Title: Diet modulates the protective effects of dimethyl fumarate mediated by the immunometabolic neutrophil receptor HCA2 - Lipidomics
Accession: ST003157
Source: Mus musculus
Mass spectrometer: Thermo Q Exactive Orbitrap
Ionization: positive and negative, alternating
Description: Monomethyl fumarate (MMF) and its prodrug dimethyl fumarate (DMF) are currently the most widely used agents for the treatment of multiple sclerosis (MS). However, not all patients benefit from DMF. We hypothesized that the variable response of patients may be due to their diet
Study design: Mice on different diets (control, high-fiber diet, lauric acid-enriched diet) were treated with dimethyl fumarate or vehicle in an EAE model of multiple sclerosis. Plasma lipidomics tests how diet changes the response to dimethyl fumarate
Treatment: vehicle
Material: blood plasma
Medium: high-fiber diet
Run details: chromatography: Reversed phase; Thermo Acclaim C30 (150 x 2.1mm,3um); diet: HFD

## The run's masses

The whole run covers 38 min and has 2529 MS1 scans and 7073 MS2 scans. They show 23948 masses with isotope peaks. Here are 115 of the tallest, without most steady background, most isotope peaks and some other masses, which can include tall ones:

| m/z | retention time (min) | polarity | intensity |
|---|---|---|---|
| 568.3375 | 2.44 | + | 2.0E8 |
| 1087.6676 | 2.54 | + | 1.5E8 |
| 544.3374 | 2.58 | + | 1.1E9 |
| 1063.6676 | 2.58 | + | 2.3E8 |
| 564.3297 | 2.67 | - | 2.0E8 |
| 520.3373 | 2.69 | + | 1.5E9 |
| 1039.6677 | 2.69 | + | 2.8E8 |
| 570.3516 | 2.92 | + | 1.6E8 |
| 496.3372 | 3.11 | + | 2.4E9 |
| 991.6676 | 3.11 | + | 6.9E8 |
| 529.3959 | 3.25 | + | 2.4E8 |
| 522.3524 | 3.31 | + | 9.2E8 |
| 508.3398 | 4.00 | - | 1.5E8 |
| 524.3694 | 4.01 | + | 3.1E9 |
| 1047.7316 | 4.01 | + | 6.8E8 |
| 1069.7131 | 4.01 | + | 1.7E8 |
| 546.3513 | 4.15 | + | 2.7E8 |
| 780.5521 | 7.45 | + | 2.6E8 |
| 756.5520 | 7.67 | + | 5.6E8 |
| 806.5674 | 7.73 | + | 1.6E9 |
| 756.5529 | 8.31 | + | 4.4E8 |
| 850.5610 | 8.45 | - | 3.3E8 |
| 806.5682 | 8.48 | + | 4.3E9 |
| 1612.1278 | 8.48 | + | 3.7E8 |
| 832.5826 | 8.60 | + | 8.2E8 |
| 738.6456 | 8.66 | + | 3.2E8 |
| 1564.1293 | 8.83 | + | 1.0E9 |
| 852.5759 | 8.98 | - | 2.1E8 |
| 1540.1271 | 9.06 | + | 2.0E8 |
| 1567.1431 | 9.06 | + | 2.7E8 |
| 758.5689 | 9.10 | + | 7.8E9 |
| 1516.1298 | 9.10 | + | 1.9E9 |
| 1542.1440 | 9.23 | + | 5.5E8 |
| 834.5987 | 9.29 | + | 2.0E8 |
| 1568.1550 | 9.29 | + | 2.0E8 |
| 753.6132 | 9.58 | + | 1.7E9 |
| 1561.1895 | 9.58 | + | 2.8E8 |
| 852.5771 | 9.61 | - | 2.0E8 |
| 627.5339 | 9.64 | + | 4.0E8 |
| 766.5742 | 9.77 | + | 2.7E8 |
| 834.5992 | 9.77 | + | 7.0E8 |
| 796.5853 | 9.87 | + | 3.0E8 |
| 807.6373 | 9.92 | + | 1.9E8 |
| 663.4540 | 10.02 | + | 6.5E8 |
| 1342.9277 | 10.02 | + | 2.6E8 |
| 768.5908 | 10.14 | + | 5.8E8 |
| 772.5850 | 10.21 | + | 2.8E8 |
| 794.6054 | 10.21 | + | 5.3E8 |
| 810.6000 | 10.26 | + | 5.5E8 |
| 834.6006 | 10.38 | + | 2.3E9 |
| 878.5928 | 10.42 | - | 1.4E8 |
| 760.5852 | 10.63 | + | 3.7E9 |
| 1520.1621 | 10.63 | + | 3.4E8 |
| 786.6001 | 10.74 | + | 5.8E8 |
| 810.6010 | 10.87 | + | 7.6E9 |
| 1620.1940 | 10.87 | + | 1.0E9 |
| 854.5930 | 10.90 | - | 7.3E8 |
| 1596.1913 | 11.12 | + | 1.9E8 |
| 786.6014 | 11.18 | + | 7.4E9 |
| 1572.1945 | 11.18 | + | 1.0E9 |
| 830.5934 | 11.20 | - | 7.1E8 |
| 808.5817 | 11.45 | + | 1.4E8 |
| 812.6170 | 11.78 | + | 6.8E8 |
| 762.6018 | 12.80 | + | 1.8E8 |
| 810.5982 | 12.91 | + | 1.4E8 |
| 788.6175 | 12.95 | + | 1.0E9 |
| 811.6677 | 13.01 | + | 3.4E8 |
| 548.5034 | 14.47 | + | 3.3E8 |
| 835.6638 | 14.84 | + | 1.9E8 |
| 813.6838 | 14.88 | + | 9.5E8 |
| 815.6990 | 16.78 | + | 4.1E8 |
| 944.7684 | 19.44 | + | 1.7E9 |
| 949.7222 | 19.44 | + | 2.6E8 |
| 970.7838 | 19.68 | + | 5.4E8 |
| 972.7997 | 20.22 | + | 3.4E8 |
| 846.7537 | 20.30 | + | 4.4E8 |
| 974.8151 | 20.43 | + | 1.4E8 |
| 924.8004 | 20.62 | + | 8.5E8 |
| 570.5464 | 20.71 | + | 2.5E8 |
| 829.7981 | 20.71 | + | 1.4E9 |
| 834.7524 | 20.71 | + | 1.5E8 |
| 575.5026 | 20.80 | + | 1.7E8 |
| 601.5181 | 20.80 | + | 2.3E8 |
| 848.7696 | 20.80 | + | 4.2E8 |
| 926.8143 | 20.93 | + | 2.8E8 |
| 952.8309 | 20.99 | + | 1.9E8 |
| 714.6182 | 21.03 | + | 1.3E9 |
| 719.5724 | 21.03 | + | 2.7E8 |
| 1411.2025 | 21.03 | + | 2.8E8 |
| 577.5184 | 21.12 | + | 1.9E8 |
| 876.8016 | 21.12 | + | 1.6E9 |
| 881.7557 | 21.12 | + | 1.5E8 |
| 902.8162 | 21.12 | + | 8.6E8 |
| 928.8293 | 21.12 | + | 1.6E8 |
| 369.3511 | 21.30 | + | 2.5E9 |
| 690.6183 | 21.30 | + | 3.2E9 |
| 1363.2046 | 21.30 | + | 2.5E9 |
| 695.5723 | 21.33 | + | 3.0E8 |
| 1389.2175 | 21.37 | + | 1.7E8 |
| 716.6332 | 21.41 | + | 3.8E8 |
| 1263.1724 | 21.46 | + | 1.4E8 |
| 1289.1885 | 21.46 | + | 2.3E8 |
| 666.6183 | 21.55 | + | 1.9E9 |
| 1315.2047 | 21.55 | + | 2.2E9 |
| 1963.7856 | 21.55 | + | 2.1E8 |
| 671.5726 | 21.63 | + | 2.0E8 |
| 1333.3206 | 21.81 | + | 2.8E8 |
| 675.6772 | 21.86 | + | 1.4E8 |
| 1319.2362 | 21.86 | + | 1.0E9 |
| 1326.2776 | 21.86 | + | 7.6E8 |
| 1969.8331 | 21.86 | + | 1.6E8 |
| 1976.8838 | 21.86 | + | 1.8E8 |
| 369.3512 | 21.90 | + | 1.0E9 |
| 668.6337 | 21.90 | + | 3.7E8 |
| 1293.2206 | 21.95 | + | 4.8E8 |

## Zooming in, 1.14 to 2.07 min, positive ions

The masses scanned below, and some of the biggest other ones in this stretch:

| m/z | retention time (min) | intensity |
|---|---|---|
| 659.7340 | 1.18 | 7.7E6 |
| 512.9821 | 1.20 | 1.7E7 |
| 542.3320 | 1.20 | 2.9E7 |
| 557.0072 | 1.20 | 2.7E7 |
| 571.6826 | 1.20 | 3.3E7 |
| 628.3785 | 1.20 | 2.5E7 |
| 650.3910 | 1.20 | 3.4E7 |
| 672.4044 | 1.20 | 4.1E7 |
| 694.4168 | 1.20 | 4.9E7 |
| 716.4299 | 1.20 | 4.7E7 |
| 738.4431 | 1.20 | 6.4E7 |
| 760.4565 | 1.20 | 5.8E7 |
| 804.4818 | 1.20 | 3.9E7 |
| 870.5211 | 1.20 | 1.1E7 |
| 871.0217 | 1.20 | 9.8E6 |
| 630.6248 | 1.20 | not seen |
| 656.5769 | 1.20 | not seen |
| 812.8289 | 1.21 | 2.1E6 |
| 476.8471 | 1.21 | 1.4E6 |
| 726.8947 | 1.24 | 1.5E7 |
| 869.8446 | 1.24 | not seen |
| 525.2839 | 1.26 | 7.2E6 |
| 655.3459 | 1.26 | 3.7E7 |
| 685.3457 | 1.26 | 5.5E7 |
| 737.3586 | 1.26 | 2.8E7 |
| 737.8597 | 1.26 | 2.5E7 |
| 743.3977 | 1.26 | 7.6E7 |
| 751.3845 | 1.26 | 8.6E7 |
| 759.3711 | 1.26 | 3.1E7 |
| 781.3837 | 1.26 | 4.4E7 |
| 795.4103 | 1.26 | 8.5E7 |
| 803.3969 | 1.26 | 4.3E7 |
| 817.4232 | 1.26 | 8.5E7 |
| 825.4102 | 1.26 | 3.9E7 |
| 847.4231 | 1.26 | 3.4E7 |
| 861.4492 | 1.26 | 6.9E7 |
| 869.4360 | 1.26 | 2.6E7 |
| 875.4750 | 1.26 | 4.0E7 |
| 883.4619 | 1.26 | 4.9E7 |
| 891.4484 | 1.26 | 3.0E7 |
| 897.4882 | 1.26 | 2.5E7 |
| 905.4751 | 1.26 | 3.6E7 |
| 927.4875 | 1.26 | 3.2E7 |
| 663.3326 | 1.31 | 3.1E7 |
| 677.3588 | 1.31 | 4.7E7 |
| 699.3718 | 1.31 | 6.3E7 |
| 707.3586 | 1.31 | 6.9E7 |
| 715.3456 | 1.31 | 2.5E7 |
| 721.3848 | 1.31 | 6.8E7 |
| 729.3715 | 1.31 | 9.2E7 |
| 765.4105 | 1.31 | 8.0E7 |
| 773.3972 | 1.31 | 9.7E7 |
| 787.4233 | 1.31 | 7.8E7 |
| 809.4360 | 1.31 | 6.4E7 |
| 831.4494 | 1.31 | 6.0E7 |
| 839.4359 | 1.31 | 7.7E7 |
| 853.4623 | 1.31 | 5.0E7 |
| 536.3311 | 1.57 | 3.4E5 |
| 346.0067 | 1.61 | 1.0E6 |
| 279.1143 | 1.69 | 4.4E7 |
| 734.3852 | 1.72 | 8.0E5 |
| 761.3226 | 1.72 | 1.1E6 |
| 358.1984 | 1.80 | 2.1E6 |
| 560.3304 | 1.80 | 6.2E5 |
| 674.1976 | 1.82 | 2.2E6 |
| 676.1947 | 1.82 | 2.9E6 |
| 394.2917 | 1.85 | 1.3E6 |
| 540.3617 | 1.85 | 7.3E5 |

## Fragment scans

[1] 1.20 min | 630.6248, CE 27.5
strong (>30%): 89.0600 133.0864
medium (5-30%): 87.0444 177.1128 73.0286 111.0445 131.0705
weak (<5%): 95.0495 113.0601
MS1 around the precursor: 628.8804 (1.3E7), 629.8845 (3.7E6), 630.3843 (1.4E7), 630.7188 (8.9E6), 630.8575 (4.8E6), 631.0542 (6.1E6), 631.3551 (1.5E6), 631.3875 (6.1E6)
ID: Small ions: 89.0600 C4H9O2+, 87.0444 C4H7O2+, 73.0286 C3H5O2+.

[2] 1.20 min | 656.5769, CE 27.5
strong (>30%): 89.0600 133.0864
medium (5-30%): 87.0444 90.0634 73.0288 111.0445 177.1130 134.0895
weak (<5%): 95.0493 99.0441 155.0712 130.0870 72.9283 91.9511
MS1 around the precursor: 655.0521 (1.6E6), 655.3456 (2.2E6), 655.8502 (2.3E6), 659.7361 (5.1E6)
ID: Small ions: 89.0600 C4H9O2+, 87.0444 C4H7O2+, 73.0288 C3H5O2+.

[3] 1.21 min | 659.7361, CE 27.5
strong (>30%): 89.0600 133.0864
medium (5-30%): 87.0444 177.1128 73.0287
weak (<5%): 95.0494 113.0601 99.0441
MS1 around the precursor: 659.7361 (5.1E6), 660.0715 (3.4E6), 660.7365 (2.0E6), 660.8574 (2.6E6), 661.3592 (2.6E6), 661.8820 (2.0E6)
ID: Small ions: 89.0600 C4H9O2+, 87.0444 C4H7O2+, 73.0287 C3H5O2+.

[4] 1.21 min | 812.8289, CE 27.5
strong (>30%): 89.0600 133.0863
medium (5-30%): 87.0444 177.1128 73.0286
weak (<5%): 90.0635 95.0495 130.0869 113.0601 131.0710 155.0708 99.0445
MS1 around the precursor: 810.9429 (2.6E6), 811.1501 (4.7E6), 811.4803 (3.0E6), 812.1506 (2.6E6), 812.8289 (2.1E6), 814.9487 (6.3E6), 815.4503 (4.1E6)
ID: Small ions: 89.0600 C4H9O2+, 87.0444 C4H7O2+, 73.0286 C3H5O2+.

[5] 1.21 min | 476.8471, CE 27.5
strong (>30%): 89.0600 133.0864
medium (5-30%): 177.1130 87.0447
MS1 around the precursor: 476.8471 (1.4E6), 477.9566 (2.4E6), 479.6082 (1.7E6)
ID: Small ions: 89.0600 C4H9O2+, 87.0447 C4H7O2+.

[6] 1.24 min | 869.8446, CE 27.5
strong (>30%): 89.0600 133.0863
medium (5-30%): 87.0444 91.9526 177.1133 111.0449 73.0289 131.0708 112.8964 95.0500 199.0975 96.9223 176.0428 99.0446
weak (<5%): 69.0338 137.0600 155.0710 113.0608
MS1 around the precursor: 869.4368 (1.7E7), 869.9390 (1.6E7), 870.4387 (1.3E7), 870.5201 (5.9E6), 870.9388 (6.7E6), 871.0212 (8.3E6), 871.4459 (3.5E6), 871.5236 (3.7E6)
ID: Small ions: 89.0600 C4H9O2+, 87.0444 C4H7O2+, 73.0289 C3H5O2+.

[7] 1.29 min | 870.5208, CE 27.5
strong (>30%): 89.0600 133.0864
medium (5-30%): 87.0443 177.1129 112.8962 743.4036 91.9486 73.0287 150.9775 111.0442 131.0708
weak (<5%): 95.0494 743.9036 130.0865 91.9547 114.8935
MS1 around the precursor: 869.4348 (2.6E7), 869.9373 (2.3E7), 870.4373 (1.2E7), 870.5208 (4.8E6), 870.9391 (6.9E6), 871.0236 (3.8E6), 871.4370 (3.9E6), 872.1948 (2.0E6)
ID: Likely multiply charged ion. This ion alone may not settle the call. Estimated probability 0.90. The spectrum may be mixed.

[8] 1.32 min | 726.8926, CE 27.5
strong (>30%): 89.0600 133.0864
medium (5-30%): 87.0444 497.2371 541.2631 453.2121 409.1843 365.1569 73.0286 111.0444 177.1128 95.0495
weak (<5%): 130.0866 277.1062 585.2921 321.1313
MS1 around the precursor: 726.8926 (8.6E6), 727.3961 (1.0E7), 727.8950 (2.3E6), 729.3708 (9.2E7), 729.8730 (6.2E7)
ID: Likely multiply charged ion. This ion alone may not settle the call. Estimated probability 0.90.

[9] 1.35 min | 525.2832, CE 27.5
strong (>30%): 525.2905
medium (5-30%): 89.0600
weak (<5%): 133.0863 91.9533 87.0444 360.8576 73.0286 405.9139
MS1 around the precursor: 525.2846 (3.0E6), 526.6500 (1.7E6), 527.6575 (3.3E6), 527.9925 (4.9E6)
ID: Tentatively undecaethylene glycol, OCCOCCOCCOCCOCCOCCOCCOCCOCCOCCOCCO or a related isomer (C22H46O12, [M+Na]+). Estimated probability 0.60.
Candidates for C22H46O12 [M+Na]+, with the chance of each:
undecaethylene glycol, OCCOCCOCCOCCOCCOCCOCCOCCOCCOCCOCCO: 36%
something else: 64%
Peak assignments:
73.0286 C3H5O2+
87.0444 C4H7O2+
89.0600 C4H9O2+
133.0863 C6H13O3+
525.2905 C22H46NaO12+ precursor

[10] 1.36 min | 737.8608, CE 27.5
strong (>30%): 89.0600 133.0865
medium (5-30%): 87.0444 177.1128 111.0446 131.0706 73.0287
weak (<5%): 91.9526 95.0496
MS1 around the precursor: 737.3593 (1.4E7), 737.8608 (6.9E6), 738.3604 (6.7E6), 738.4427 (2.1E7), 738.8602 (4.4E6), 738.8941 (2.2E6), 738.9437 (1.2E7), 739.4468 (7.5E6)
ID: Small ions: 89.0600 C4H9O2+, 87.0444 C4H7O2+, 73.0287 C3H5O2+.

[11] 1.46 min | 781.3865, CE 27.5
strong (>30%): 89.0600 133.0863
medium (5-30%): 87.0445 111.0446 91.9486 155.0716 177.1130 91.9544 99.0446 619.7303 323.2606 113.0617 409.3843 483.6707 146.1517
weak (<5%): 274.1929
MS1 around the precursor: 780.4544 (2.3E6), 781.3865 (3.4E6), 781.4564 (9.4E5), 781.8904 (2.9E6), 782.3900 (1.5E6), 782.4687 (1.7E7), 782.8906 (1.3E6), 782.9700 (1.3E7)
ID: Small ions: 89.0600 C4H9O2+, 87.0445 C4H7O2+.

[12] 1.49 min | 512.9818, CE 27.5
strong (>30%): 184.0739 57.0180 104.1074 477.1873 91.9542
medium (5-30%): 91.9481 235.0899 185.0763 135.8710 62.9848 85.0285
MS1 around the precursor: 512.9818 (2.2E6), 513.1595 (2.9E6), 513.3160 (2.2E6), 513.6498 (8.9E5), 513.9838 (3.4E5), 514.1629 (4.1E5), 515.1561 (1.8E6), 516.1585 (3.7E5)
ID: Small ions: 104.1074 C5H14NO+, 85.0285 C4H5O2+. The spectrum may be mixed.

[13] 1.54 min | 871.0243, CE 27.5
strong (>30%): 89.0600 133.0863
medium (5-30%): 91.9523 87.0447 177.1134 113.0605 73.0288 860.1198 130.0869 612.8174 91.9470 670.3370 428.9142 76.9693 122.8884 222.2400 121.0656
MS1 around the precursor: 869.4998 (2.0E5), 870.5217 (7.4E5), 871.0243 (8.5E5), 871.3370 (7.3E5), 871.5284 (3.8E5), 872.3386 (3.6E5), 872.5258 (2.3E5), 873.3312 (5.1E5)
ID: Small ions: 89.0600 C4H9O2+, 87.0447 C4H7O2+, 73.0288 C3H5O2+.

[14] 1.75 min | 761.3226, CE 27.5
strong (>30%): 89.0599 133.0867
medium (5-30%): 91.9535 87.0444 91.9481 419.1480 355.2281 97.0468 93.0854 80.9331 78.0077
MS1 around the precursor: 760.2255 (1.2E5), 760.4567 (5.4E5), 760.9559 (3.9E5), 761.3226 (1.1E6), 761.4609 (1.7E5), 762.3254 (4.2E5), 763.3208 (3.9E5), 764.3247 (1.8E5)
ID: Small ions: 89.0599 C4H9O2+, 87.0444 C4H7O2+.

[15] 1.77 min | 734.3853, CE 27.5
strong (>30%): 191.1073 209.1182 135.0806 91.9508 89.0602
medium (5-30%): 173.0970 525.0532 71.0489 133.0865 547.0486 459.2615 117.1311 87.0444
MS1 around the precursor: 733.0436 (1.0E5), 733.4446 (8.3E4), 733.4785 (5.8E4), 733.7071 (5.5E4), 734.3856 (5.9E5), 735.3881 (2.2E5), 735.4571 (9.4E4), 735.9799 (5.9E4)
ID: Small ions: 89.0602 C4H9O2+, 87.0444 C4H7O2+.

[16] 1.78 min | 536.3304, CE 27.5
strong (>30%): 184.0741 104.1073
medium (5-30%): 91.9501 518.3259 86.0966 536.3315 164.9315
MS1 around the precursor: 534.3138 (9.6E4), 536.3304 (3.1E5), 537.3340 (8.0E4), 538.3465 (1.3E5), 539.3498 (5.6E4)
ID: A weak lead: LPC 18:2;O, C26H50NO8P, [M+H]+. Estimated probability 0.94.
Peak assignments:
86.0966 C5H12N+
104.1073 C5H14NO+
184.0741 C5H15NO4P+
518.3259 C26H49NO7P+
536.3315 C26H51NO8P+ precursor

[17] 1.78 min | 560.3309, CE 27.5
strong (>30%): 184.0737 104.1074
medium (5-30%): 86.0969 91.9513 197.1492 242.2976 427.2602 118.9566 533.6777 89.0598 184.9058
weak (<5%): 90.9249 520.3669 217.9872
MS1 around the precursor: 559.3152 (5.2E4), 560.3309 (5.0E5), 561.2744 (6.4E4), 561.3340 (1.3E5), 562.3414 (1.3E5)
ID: Likely formula C28H50NO8P ([M+H]+, ion C28H51NO8P+). Estimated probability 0.95. Class: Glycerophospholipids.
Peak assignments:
86.0969 C5H12N+
104.1074 C5H14NO+
184.0737 C5H15NO4P+
217.9872 C6H5NO6P+
427.2602 C23H40O5P+

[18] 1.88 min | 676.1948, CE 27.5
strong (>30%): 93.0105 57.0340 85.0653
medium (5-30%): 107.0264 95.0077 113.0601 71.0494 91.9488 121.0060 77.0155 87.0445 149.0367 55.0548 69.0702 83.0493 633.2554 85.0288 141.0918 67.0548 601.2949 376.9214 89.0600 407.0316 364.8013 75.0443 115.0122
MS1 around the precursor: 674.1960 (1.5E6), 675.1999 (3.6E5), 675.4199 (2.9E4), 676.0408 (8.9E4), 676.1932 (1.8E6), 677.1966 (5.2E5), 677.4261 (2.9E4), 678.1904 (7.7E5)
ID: Small ions: 89.0600 C4H9O2+, 87.0445 C4H7O2+, 85.0288 C4H5O2+, 75.0443 C3H7O2+, 69.0702 C5H9+, 67.0548 C5H7+, 57.0340 C3H5O+, 55.0548 C4H7+.

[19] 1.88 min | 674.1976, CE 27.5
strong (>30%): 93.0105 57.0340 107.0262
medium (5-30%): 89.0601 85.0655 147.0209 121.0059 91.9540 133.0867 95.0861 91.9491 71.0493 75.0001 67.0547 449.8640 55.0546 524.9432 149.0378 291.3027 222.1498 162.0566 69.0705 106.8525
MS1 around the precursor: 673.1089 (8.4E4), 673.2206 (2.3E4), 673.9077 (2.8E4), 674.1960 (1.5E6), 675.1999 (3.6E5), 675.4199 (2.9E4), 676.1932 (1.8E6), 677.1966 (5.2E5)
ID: Small ions: 95.0861 C7H11+, 89.0601 C4H9O2+, 69.0705 C5H9+, 67.0547 C5H7+, 57.0340 C3H5O+, 55.0546 C4H7+.

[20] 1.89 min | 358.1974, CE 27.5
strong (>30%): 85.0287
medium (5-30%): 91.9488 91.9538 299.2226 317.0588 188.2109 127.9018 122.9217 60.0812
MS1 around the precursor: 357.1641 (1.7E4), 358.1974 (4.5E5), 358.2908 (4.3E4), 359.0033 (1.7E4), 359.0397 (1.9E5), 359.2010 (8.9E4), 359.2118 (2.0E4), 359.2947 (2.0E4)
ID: Small ions: 85.0287 C4H5O2+, 60.0812 C3H10N+.

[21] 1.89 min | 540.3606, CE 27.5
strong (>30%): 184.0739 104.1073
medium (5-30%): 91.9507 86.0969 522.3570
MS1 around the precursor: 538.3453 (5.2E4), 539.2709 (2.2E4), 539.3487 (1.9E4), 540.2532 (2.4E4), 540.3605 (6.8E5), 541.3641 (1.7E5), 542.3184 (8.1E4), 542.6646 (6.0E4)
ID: A weak lead: LPC 18:0;O, C26H54NO8P, [M+H]+. Estimated probability 0.84.
Peak assignments:
86.0969 C5H12N+
104.1073 C5H14NO+
184.0739 C5H15NO4P+
522.3570 C26H53NO7P+

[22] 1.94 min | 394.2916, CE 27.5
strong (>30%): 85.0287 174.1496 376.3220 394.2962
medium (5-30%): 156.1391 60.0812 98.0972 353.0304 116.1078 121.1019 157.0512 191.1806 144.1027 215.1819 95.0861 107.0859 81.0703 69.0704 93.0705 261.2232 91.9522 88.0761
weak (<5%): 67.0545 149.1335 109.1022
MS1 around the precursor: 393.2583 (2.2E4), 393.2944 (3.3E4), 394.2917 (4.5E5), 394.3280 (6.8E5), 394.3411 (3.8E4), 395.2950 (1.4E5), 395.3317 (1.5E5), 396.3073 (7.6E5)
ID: Tentative composition C23H40NO4+. Estimated probability 0.59. The spectrum may be mixed.
Peak assignments:
60.0812 C3H10N+
67.0545 C5H7+
69.0704 C5H9+
81.0703 C6H9+
85.0287 C4H5O2+
88.0761 C4H10NO+
93.0705 C7H9+
95.0861 C7H11+
98.0972 C6H12N+
107.0859 C8H11+
109.1022 C8H13+
116.1078 C6H14NO+
121.1019 C9H13+
144.1027 C7H14NO2+
149.1335 C11H17+
156.1391 C9H18NO+
157.0512 C7H9O4+
174.1496 C9H20NO2+
191.1806 C14H23+
215.1819 C16H23+
261.2232 C18H29O+
394.2962 C23H40NO4+ precursor

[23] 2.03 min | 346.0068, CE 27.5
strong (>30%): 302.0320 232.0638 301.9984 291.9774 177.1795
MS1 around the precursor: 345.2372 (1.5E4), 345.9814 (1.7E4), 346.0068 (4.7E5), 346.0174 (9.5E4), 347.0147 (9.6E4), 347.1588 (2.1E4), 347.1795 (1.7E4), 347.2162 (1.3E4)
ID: Likely inorganic or metal-containing ion. This scan alone may not settle the call. Estimated probability 0.78.

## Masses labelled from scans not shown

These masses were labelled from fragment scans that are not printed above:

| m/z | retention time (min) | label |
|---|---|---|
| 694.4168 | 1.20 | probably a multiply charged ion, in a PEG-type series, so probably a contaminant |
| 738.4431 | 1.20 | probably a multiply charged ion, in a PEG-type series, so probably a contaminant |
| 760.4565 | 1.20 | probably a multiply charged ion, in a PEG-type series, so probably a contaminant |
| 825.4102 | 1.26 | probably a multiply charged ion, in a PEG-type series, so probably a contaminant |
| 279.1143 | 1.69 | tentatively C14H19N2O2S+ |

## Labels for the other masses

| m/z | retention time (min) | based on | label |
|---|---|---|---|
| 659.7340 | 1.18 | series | probably a PEG-type polymer or detergent, one of a series 44.026 Da apart in neutral mass |
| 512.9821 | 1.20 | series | probably a PEG-type polymer or detergent, one of a series 44.026 Da apart in neutral mass |
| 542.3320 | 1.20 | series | probably a PEG-type polymer or detergent, one of a series 44.026 Da apart in neutral mass |
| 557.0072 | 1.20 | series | probably a PEG-type polymer or detergent, one of a series 44.026 Da apart in neutral mass |
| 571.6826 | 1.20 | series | probably a PEG-type polymer or detergent, one of a series 44.026 Da apart in neutral mass |
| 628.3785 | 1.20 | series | probably a PEG-type polymer or detergent, one of a series 44.026 Da apart in neutral mass |
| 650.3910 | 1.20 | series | probably a PEG-type polymer or detergent, one of a series 44.026 Da apart in neutral mass |
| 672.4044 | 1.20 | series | probably a PEG-type polymer or detergent, one of a series 44.026 Da apart in neutral mass |
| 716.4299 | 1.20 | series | probably a PEG-type polymer or detergent, one of a series 44.026 Da apart in neutral mass |
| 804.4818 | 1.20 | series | probably a PEG-type polymer or detergent, one of a series 44.026 Da apart in neutral mass |
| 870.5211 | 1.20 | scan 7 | probably a multiply charged ion, in a PEG-type series, so probably a contaminant |
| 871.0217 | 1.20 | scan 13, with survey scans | probably an isotope peak of 870.5211 |
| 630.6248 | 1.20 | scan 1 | no label |
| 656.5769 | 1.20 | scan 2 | no label |
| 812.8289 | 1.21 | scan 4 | no label |
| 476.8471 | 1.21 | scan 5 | no label |
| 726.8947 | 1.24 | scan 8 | probably a multiply charged ion, in a PEG-type series, so probably a contaminant |
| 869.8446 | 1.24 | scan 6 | no label |
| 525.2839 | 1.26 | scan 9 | tentatively undecaethylene glycol or an isomer, C22H46O12 [M+Na]+, usually a lab contaminant |
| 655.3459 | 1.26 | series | probably a PEG-type polymer or detergent, one of a series 44.026 Da apart in neutral mass |
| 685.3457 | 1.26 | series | probably a PEG-type polymer or detergent, one of a series 44.026 Da apart in neutral mass |
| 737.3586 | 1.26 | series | probably a PEG-type polymer or detergent, one of a series 44.026 Da apart in neutral mass |
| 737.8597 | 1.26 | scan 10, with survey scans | probably an isotope peak of 737.3586 |
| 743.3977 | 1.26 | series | probably a PEG-type polymer or detergent, one of a series 44.026 Da apart in neutral mass |
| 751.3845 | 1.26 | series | probably a PEG-type polymer or detergent, one of a series 44.026 Da apart in neutral mass |
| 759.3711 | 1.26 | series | probably a PEG-type polymer or detergent, one of a series 44.026 Da apart in neutral mass |
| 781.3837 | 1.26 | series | probably a PEG-type polymer or detergent, one of a series 44.026 Da apart in neutral mass |
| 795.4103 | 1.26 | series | probably a PEG-type polymer or detergent, one of a series 44.026 Da apart in neutral mass |
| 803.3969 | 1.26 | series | probably a PEG-type polymer or detergent, one of a series 44.026 Da apart in neutral mass |
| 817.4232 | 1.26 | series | probably a PEG-type polymer or detergent, one of a series 44.026 Da apart in neutral mass |
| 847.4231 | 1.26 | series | probably a PEG-type polymer or detergent, one of a series 44.026 Da apart in neutral mass |
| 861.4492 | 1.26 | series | probably a PEG-type polymer or detergent, one of a series 44.026 Da apart in neutral mass |
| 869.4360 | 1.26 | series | probably a PEG-type polymer or detergent, one of a series 44.026 Da apart in neutral mass |
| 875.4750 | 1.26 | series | probably a PEG-type polymer or detergent, one of a series 44.026 Da apart in neutral mass |
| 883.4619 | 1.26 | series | probably a PEG-type polymer or detergent, one of a series 44.026 Da apart in neutral mass |
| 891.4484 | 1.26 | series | probably a PEG-type polymer or detergent, one of a series 44.026 Da apart in neutral mass |
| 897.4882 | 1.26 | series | probably a PEG-type polymer or detergent, one of a series 44.026 Da apart in neutral mass |
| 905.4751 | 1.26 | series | probably a PEG-type polymer or detergent, one of a series 44.026 Da apart in neutral mass |
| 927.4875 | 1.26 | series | probably a PEG-type polymer or detergent, one of a series 44.026 Da apart in neutral mass |
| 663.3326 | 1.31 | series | probably a PEG-type polymer or detergent, one of a series 44.026 Da apart in neutral mass |
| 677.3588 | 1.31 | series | probably a PEG-type polymer or detergent, one of a series 44.026 Da apart in neutral mass |
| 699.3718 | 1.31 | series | probably a PEG-type polymer or detergent, one of a series 44.026 Da apart in neutral mass |
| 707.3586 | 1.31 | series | probably a PEG-type polymer or detergent, one of a series 44.026 Da apart in neutral mass |
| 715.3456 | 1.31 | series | probably a PEG-type polymer or detergent, one of a series 44.026 Da apart in neutral mass |
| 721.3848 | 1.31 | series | probably a PEG-type polymer or detergent, one of a series 44.026 Da apart in neutral mass |
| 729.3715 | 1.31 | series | probably a PEG-type polymer or detergent, one of a series 44.026 Da apart in neutral mass |
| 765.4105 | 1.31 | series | probably a PEG-type polymer or detergent, one of a series 44.026 Da apart in neutral mass |
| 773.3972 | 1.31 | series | probably a PEG-type polymer or detergent, one of a series 44.026 Da apart in neutral mass |
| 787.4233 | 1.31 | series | probably a PEG-type polymer or detergent, one of a series 44.026 Da apart in neutral mass |
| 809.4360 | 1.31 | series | probably a PEG-type polymer or detergent, one of a series 44.026 Da apart in neutral mass |
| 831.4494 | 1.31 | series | probably a PEG-type polymer or detergent, one of a series 44.026 Da apart in neutral mass |
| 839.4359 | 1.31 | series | probably a PEG-type polymer or detergent, one of a series 44.026 Da apart in neutral mass |
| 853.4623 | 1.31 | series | probably a PEG-type polymer or detergent, one of a series 44.026 Da apart in neutral mass |
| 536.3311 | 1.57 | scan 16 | tentatively LPC 18:2;O, C26H50NO8P [M+H]+ |
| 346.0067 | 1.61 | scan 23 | probably an inorganic or metal-containing ion |
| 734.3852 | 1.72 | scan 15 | no label |
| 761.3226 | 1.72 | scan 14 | no label |
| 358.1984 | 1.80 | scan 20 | no label |
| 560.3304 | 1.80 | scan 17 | probably C28H50NO8P [M+H]+ |
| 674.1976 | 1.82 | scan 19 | no label |
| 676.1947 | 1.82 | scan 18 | no label |
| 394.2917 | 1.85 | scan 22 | tentatively C23H40NO4+ (the spectrum may be mixed) |
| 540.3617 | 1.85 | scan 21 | tentatively LPC 18:0;O, C26H54NO8P [M+H]+ |